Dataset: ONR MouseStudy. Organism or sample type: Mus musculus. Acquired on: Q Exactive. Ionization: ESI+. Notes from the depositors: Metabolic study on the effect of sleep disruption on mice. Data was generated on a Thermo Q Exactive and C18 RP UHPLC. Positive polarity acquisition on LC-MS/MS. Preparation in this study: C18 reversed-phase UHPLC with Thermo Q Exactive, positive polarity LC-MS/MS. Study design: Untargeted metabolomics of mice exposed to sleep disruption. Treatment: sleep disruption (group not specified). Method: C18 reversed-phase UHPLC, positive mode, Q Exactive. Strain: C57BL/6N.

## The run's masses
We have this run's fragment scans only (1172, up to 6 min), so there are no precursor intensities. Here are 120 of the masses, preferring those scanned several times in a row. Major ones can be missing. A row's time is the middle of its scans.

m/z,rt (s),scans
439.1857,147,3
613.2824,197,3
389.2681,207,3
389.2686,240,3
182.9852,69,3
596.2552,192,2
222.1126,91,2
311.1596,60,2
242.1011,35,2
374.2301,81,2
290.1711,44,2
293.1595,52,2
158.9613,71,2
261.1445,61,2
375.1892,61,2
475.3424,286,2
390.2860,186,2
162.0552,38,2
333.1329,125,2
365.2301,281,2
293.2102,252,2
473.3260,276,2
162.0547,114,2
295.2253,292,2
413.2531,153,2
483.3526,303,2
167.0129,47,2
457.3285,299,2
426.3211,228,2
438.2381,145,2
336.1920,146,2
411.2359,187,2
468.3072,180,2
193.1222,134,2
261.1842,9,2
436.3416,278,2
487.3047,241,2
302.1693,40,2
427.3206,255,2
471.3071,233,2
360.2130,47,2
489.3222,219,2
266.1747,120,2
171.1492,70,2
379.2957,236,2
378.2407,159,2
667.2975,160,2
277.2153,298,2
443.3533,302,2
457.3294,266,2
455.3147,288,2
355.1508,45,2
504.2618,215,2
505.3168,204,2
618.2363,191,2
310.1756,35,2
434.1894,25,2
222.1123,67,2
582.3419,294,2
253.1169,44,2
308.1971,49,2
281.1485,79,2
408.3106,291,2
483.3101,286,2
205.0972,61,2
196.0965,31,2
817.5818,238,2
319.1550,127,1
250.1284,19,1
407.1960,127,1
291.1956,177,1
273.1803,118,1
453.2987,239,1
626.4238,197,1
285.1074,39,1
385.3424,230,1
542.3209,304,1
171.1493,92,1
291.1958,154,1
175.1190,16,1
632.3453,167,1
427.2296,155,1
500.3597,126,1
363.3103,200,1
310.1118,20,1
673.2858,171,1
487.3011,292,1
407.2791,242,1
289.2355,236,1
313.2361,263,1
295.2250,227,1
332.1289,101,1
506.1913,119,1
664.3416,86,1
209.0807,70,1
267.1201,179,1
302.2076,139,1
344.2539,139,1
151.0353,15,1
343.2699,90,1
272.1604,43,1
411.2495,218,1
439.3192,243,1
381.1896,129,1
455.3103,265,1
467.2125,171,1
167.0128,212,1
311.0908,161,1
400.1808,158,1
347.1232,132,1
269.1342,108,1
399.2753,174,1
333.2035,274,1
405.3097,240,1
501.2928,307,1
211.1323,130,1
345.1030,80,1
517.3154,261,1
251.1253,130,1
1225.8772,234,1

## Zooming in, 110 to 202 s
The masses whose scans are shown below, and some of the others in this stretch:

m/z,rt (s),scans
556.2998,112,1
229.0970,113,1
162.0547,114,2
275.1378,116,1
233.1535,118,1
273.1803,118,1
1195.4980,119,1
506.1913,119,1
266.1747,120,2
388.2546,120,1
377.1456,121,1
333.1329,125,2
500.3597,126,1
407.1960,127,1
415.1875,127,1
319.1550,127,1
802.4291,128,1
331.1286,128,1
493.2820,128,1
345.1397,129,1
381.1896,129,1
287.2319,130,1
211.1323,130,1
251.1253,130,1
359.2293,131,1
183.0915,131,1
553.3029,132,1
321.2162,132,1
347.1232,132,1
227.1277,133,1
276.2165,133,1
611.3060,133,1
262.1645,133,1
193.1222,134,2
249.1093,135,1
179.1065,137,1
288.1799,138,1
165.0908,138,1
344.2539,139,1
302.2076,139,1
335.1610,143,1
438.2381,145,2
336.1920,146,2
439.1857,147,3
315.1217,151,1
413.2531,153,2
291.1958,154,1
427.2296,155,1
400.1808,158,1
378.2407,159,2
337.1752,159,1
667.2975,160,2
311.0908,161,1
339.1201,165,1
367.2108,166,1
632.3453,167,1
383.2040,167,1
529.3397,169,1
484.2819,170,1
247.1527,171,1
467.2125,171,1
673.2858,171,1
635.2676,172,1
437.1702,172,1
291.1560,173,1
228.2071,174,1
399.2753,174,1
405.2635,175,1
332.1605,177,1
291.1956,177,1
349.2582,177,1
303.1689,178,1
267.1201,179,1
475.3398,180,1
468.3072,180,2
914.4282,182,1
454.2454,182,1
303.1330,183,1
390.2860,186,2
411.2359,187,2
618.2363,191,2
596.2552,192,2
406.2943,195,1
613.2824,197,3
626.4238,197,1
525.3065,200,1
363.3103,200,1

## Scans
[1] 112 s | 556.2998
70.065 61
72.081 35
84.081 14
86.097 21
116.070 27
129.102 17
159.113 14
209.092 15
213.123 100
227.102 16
Likely formula C25H41N5O9 ([M+H]+, ion C25H42N5O9+). Class: Polypeptides.
Structure candidates for C25H41N5O9 [M+H]+, most likely first: 0.20 CC(=O)NC(C(=O)NC(C(=O)NC(C(=O)N1CCCC1C(=O)N1CCCC1C(=O)O)C(C)C)C(C)O)C(C)O (in silico); 0.80 not listed
Annotated peaks: 70.065 C4H8N+; 72.081 C4H10N+; 84.081 C5H10N+; 86.097 C5H12N+; 116.070 C5H10NO2+; 129.102 C6H13N2O+; 159.113 C7H15N2O2+; 209.092 C10H13N2O3+; 213.123 C10H17N2O3+; 227.102 C10H15N2O4+

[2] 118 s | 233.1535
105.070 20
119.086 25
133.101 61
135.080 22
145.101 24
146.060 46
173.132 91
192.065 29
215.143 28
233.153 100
Ion formula C15H21O2+; adduct and structure open.
Annotated peaks: 105.070 C8H9+; 119.086 C9H11+; 133.101 C10H13+; 135.080 C9H11O+ (C6H10O lost); 145.101 C11H13+ (C4H8O2 lost); 173.132 C13H17+ (C2H4O2 lost); 215.143 C15H19O+ (H2O lost); 233.153 C15H21O2+ (precursor)

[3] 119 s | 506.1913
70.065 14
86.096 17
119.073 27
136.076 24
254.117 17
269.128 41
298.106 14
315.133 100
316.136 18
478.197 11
Likely formula C27H27N3O7 ([M+H]+, ion C27H28N3O7+). Class: Carboxylic acids and derivatives.
Structure candidates for C27H27N3O7 [M+H]+, most likely first: 0.14 NC1Cc2ccc(O)c(c2)Oc2ccc(cc2)CC(C(=O)O)NC(=O)C(Cc2ccc(O)cc2)NC1=O (in silico); 0.03 NC1Cc2ccc(cc2)Oc2cc(ccc2O)CC(C(=O)O)N=C(O)C(Cc2ccc(O)cc2)N=C1O (in silico); 0.83 not listed
Annotated peaks: 70.065 C4H8N+; 86.096 C5H12N+; 119.073 C8H9N+•; 136.076 C8H10NO+; 254.117 C16H16NO2+; 269.128 C16H17N2O2+; 298.106 C17H16NO4+; 315.133 C17H19N2O4+; 478.197 C26H28N3O6+ (CO lost)

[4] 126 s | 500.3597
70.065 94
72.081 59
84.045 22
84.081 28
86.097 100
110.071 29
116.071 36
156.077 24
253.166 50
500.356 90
Likely formula C23H45N7O5 ([M+H]+, ion C23H46N7O5+).
Annotated peaks: 70.065 C4H8N+; 72.081 C4H10N+; 84.045 C4H6NO+; 84.081 C5H10N+; 86.097 C5H12N+; 110.071 C5H8N3+; 116.071 C5H10NO2+; 156.077 C6H10N3O2+; 253.166 C12H21N4O2+; 500.356 C23H46N7O5+ (precursor)

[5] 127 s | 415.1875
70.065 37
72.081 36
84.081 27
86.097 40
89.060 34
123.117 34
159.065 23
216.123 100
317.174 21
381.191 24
Likely formula C22H26N2O6 ([M+H]+, ion C22H27N2O6+). This scan alone may not settle the call.
Structure candidates for C22H26N2O6 [M+H]+, most likely first: 0.39 CC(=O)c1c(O)c(C)c(O)c2c1OC1=CC(=O)C(=C(C)NCCCCN)C(=O)C12C; 0.61 not listed
Annotated peaks: 70.065 C4H8N+; 72.081 C4H10N+; 84.081 C5H10N+; 86.097 C5H12N+; 123.117 C9H15+; 159.065 C7H11O4+; 216.123 C10H18NO4+; 317.174 C19H25O4+ (C3H2N2O2 lost)

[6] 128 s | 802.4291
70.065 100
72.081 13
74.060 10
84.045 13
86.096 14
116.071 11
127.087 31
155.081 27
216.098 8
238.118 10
Small ions: 116.071 C5H10NO2+, 86.096 C5H12N+, 84.045 C4H6NO+, 74.060 C3H8NO+, 72.081 C4H10N+, 70.065 C4H8N+. Possible markers: 70.065 (proline immonium). No formula scored well. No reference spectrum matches.

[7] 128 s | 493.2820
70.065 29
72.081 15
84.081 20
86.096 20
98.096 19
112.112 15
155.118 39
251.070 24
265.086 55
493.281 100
[M+H]+ of C28H36N4O4; a weak lead is O=C1C2c3cc(ccc3OC2c2ccc(O)cc2)C2CC(O)=NCCCN1CCCCNCCCN2 or something close to it.
Structure candidates for C28H36N4O4 [M+H]+, most likely first: 0.35 O=C1C2c3cc(ccc3OC2c2ccc(O)cc2)C2CC(O)=NCCCN1CCCCNCCCN2; 0.12 O=C1CC2NCCCNCCCCN(CCCN1)C(=O)C=Cc1ccc(O)c(c1)Oc1ccc2cc1; 0.11 O=C1CC2NCCCNCCCCN(CCCN1)C(=O)C1c3c(cccc32)OC1c1ccc(O)cc1; 0.06 O=C1CC2NCCCCNCCCN(CCCN1)C(=O)C1c3cc2ccc3OC1c1ccc(O)cc1; 0.36 not listed
Annotated peaks: 70.065 C4H8N+; 72.081 C4H10N+; 84.081 C5H10N+; 86.096 C5H12N+; 98.096 C6H12N+; 112.112 C7H14N+; 155.118 C8H15N2O+; 251.070 C16H11O3+; 265.086 C17H13O3+; 493.281 C28H37N4O4+ (precursor)

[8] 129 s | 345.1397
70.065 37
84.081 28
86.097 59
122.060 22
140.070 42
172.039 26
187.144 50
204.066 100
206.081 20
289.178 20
Small ions: 86.097 C5H12N+, 84.081 C5H10N+, 70.065 C4H8N+. Possible markers: 86.097 (leucine or isoleucine immonium), 84.081 (lysine or pipecolate immonium), 70.065 (proline immonium). No formula scored well. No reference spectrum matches.

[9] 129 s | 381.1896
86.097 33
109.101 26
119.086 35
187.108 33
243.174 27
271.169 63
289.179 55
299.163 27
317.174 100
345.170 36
Neutral losses: 2 H2O to 345.170, CH2O2 + H2O to 317.174. Small ions: 119.086 C9H11+, 109.101 C8H13+, 86.097 C5H12N+. Possible markers: 86.097 (leucine or isoleucine immonium). No formula scored well. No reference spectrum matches.

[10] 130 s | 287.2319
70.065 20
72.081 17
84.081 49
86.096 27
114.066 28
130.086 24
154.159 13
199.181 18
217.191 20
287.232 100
Likely formula C15H30N2O3 ([M+H]+, ion C15H31N2O3+). Class: Carboxylic acids and derivatives.
Annotated peaks: 70.065 C4H8N+; 72.081 C4H10N+; 84.081 C5H10N+; 86.096 C5H12N+; 130.086 C6H12NO2+; 154.159 C10H20N+; 199.181 C11H23N2O+ (C4H8O2 lost); 217.191 C11H25N2O2+ (C4H6O lost); 287.232 C15H31N2O3+ (precursor)

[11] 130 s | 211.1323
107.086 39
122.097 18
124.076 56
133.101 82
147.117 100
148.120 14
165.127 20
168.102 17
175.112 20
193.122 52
A weak lead: FA 12:3;O, C12H18O3, [M+H]+.
Annotated peaks: 107.086 C8H11+; 133.101 C10H13+ (C2H6O3 lost); 147.117 C11H15+ (CH2O2 + H2O lost); 165.127 C11H17O+ (CH2O2 lost); 175.112 C12H15O+ (2 H2O lost); 193.122 C12H17O2+ (H2O lost)

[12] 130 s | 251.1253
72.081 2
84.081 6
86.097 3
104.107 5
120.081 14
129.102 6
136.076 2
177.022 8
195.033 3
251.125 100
Small ions: 120.081 C8H10N+, 104.107 C5H14NO+, 86.097 C5H12N+, 84.081 C5H10N+, 72.081 C4H10N+. Possible markers: 120.081 (phenylalanine immonium), 104.107 (choline), 86.097 (leucine or isoleucine immonium). No formula scored well. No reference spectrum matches.

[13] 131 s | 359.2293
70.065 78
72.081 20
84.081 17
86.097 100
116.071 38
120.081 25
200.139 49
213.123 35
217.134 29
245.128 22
[M+H]+ of C16H30N4O5; a weak lead is Asn-Leu-Ile, CCC(C)C(NC(=O)C(CC(C)C)NC(=O)C(N)CC(N)=O)C(=O)O or something close to it. Class: Polypeptides.
Annotated peaks: 70.065 C4H8N+; 72.081 C4H10N+; 84.081 C5H10N+; 86.097 C5H12N+; 116.071 C5H10NO2+; 120.081 C8H10N+; 200.139 C9H18N3O2+; 213.123 C10H17N2O3+; 217.134 C13H17N2O+; 245.128 C14H17N2O2+

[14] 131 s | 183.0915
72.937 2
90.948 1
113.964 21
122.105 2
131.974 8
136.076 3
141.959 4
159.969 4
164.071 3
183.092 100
Best ion formula, uncertain: C12H11N2+. This spectrum alone may not be enough to confirm it.

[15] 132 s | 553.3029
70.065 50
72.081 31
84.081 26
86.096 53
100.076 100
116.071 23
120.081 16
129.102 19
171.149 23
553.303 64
Small ions: 120.081 C8H10N+, 116.071 C5H10NO2+, 86.096 C5H12N+, 84.081 C5H10N+, 72.081 C4H10N+, 70.065 C4H8N+. Possible markers: 120.081 (phenylalanine immonium), 86.096 (leucine or isoleucine immonium), 84.081 (lysine or pipecolate immonium). Tentative formulas, best first: C30H41N4O6+, score 0.10. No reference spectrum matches.

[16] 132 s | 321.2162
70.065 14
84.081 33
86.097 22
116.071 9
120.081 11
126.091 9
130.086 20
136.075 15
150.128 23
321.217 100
Likely formula C18H28N2O3 ([M+H]+, ion C18H29N2O3+).
Annotated peaks: 70.065 C4H8N+; 84.081 C5H10N+; 86.097 C5H12N+; 116.071 C5H10NO2+; 120.081 C8H10N+; 126.091 C7H12NO+; 130.086 C6H12NO2+; 136.075 C8H10NO+; 150.128 C10H16N+; 321.217 C18H29N2O3+ (precursor)

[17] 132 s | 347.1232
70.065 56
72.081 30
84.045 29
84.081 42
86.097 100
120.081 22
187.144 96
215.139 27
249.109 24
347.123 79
Best ion formula, uncertain: C17H19N2O6+.
Annotated peaks: 70.065 C4H8N+; 72.081 C4H10N+; 84.045 C4H6NO+; 84.081 C5H10N+; 86.097 C5H12N+; 120.081 C8H10N+; 347.123 C17H19N2O6+ (precursor)

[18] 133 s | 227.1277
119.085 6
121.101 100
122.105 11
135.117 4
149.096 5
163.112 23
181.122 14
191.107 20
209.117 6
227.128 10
Ion formula C12H19O4+; adduct and structure open.
Annotated peaks: 119.085 C9H11+; 121.101 C9H13+; 135.117 C10H15+ (C2H4O4 lost); 149.096 C10H13O+ (C2H6O3 lost); 163.112 C11H15O+ (CH2O2 + H2O lost); 181.122 C11H17O2+ (CH2O2 lost); 191.107 C12H15O2+ (2 H2O lost); 209.117 C12H17O3+ (H2O lost); 227.128 C12H19O4+ (precursor)

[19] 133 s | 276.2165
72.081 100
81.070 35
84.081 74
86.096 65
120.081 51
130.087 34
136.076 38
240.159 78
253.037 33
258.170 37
Best ion formula, uncertain: C14H30NO4+. This scan alone may not settle the call.
Annotated peaks: 72.081 C4H10N+; 81.070 C6H9+; 84.081 C5H10N+; 86.096 C5H12N+; 120.081 C8H10N+; 130.087 C6H12NO2+; 136.076 C8H10NO+

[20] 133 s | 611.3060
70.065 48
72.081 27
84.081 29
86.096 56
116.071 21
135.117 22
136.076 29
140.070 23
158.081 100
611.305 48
Small ions: 135.117 C10H15+, 116.071 C5H10NO2+, 86.096 C5H12N+, 84.081 C5H10N+, 72.081 C4H10N+, 70.065 C4H8N+. Possible markers: 86.096 (leucine or isoleucine immonium), 84.081 (lysine or pipecolate immonium), 70.065 (proline immonium). No formula scored well. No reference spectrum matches.

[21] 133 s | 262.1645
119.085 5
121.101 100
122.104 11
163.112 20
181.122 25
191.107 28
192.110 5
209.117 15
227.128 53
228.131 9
Likely formula C12H20O5 ([M+NH4]+, ion C12H24NO5+).
Annotated peaks: 119.085 C9H11+; 121.101 C9H13+; 163.112 C11H15O+; 181.122 C11H17O2+; 191.107 C12H15O2+; 209.117 C12H17O3+ (2 H2O + NH3 lost); 227.128 C12H19O4+ (H2O + NH3 lost)

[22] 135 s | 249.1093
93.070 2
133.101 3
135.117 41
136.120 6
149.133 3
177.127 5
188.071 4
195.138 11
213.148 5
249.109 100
Likely formula C12H18O4 ([M+Na]+, ion C12H18NaO4+).
Annotated peaks: 93.070 C7H9+; 133.101 C10H13+; 135.117 C10H15+; 249.109 C12H18NaO4+ (precursor)

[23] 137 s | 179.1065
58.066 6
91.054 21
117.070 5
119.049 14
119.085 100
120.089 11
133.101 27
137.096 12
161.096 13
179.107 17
Likely formula C11H14O2 ([M+H]+, ion C11H15O2+).
Annotated peaks: 91.054 C7H7+ (C4H8O2 lost); 117.070 C9H9+ (C2H6O2 lost); 119.049 C8H7O+ (C3H8O lost); 119.085 C9H11+ (C2H4O2 lost); 133.101 C10H13+ (CH2O2 lost); 137.096 C9H13O+ (C2H2O lost); 161.096 C11H13O+ (H2O lost); 179.107 C11H15O2+ (precursor)

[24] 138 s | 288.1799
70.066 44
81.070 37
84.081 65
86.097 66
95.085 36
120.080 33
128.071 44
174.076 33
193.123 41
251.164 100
Best ion formula, uncertain: C14H26NO5+.
Annotated peaks: 81.070 C6H9+; 95.085 C7H11+; 174.076 C7H12NO4+; 193.123 C12H17O2+

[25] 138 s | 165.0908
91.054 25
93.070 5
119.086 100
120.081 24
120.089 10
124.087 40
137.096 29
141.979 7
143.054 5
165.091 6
Neutral losses: CO to 137.096, CH2O2 to 119.086. Small ions: 120.081 C8H10N+, 119.086 C9H11+, 91.054 C7H7+. Possible markers: 120.081 (phenylalanine immonium), 91.054 (benzyl or tropylium). No formula scored well. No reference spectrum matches.

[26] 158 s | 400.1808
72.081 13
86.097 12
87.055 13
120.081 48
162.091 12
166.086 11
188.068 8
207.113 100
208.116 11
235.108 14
Small ions: 120.081 C8H10N+, 87.055 C3H7N2O+, 86.097 C5H12N+, 72.081 C4H10N+. Possible markers: 120.081 (phenylalanine immonium). No formula scored well. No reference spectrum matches.

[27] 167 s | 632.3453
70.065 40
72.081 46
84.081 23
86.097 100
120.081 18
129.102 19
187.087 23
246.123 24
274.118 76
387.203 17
Small ions: 120.081 C8H10N+, 86.097 C5H12N+, 84.081 C5H10N+, 72.081 C4H10N+, 70.065 C4H8N+. Possible markers: 120.081 (phenylalanine immonium), 86.097 (leucine or isoleucine immonium), 84.081 (lysine or pipecolate immonium). No formula scored well. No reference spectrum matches.

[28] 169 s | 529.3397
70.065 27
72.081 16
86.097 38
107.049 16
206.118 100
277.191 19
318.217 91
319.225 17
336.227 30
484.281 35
Neutral losses: C2H7N to 484.281. Small ions: 107.049 C7H7O+, 86.097 C5H12N+, 72.081 C4H10N+, 70.065 C4H8N+. Possible markers: 86.097 (leucine or isoleucine immonium), 70.065 (proline immonium). No formula scored well. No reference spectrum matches.

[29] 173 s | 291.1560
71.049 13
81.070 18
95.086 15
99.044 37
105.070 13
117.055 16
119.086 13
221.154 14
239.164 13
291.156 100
Likely formula C15H24O4 ([M+Na]+, ion C15H24NaO4+).
Annotated peaks: 71.049 C4H7O+; 81.070 C6H9+; 95.086 C7H11+; 99.044 C5H7O2+; 105.070 C8H9+; 117.055 C5H9O3+; 119.086 C9H11+; 221.154 C14H21O2+ (CH3NaO2 lost); 239.164 C14H23O3+ (CHNaO lost); 291.156 C15H24NaO4+ (precursor)

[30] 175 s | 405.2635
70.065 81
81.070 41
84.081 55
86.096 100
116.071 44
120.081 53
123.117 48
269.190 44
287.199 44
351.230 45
Small ions: 123.117 C9H15+, 120.081 C8H10N+, 116.071 C5H10NO2+, 86.096 C5H12N+, 84.081 C5H10N+, 81.070 C6H9+, 70.065 C4H8N+. Possible markers: 120.081 (phenylalanine immonium), 86.096 (leucine or isoleucine immonium), 84.081 (lysine or pipecolate immonium). No formula scored well. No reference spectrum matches.

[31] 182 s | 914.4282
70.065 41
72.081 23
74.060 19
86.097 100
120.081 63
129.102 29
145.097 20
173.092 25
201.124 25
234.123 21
Best ion formula, uncertain: C42H60N9O14+.
Annotated peaks: 70.065 C4H8N+; 72.081 C4H10N+; 74.060 C3H8NO+; 86.097 C5H12N+; 120.081 C8H10N+; 129.102 C6H13N2O+; 145.097 C6H13N2O2+; 173.092 C7H13N2O3+; 201.124 C9H17N2O3+; 234.123 C12H16N3O2+

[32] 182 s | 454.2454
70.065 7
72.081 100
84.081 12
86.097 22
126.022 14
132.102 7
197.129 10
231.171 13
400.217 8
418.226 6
Small ions: 86.097 C5H12N+, 84.081 C5H10N+, 72.081 C4H10N+, 70.065 C4H8N+. Possible markers: 86.097 (leucine or isoleucine immonium). No formula scored well. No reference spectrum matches.

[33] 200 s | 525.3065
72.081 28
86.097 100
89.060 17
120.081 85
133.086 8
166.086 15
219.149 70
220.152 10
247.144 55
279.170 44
Likely formula C29H40N4O5 ([M+H]+, ion C29H41N4O5+).
Structure candidates for C29H40N4O5 [M+H]+, most likely first: 0.18 CC(C)CC(NC(=O)C(NC(=O)C(N)Cc1ccccc1)C(C)C)C(=O)NC(Cc1ccccc1)C(=O)O (in silico); 0.05 CCC(C)C(NC(=O)C(NC(=O)C(N)Cc1ccccc1)C(C)C)C(=O)NC(Cc1ccccc1)C(=O)O (in silico); 0.77 not listed
Annotated peaks: 72.081 C4H10N+; 86.097 C5H12N+; 120.081 C8H10N+; 166.086 C9H12NO2+; 219.149 C13H19N2O+; 247.144 C14H19N2O2+; 279.170 C15H23N2O3+

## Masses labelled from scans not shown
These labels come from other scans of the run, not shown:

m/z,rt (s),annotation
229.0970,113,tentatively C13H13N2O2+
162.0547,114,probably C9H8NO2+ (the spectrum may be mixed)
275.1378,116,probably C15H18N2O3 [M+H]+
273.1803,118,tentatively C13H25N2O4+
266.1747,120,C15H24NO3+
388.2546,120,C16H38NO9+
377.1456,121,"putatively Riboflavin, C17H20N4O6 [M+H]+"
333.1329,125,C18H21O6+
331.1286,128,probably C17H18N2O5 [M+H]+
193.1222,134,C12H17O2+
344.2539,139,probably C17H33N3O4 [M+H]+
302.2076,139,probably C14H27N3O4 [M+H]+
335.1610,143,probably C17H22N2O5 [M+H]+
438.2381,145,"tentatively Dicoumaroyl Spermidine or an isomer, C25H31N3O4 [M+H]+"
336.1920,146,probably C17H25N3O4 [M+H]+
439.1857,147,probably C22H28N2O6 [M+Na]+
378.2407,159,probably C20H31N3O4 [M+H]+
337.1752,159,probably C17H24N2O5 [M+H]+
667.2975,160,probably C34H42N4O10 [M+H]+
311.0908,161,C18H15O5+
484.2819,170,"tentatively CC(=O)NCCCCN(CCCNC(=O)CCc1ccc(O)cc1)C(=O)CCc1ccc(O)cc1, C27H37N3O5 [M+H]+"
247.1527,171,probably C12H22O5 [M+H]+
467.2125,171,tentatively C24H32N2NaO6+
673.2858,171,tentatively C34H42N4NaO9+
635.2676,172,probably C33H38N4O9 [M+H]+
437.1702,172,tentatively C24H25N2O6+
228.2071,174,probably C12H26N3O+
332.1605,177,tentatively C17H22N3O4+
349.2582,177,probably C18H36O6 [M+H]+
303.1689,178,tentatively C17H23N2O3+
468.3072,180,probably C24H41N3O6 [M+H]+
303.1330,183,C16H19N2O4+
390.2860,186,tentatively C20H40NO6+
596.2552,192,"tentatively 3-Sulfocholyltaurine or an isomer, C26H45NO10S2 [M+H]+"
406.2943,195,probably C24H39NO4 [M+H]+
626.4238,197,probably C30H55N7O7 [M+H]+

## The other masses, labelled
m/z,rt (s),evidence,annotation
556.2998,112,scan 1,probably C25H41N5O9 [M+H]+
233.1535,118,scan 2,C15H21O2+
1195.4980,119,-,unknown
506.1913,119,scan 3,probably C27H27N3O7 [M+H]+
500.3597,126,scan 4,probably C23H45N7O5 [M+H]+
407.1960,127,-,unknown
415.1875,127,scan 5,probably C22H26N2O6 [M+H]+
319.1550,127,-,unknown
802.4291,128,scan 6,unknown
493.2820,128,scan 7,"tentatively O=C1C2c3cc(ccc3OC2c2ccc(O)cc2)C2CC(O)=NCCCN1CCCCNCCCN2 or an isomer, C28H36N4O4 [M+H]+"
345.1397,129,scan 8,unknown
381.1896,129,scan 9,unknown
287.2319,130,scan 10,probably C15H30N2O3 [M+H]+
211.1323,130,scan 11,"tentatively FA 12:3;O, C12H18O3 [M+H]+"
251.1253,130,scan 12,unknown
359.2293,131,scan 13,"tentatively Asn-Leu-Ile or an isomer, C16H30N4O5 [M+H]+"
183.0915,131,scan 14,tentatively C12H11N2+
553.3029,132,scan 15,unknown
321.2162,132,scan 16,probably C18H28N2O3 [M+H]+
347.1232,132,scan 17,tentatively C17H19N2O6+
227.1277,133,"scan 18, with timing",probably [M+H]+ of the molecule that gives 249.1093 (C12H18O4)
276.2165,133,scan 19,tentatively C14H30NO4+
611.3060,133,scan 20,unknown
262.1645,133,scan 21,probably C12H20O5 [M+NH4]+
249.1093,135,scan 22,probably C12H18O4 [M+Na]+
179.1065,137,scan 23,probably C11H14O2 [M+H]+
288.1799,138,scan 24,tentatively C14H26NO5+
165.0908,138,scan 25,unknown
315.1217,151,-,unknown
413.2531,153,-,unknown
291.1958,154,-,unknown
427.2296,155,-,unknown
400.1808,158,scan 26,unknown
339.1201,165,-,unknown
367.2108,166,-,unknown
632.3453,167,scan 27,unknown
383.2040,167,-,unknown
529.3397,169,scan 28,unknown
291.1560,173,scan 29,probably C15H24O4 [M+Na]+
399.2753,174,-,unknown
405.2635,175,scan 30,unknown
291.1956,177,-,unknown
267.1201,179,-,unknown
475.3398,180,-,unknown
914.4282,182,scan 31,tentatively C42H60N9O14+
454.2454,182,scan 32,unknown
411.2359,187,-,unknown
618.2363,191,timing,probably [M+Na]+ of the molecule that gives 596.2552 (tentatively 3-Sulfocholyltaurine or an isomer)
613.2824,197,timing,probably [M+NH4]+ of the molecule that gives 596.2552 (tentatively 3-Sulfocholyltaurine or an isomer)
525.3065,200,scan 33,probably C29H40N4O5 [M+H]+
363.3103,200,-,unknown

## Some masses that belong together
- At 135 s, 2 masses probably come from one molecule, C12H18O4: 249.1093 [M+Na]+ and 227.1277 [M+H]+.
- At 192 s, 3 masses probably come from one molecule, tentatively 3-Sulfocholyltaurine or an isomer (C26H45NO10S2): 596.2552 [M+H]+, 618.2363 [M+Na]+ and 613.2824 [M+NH4]+.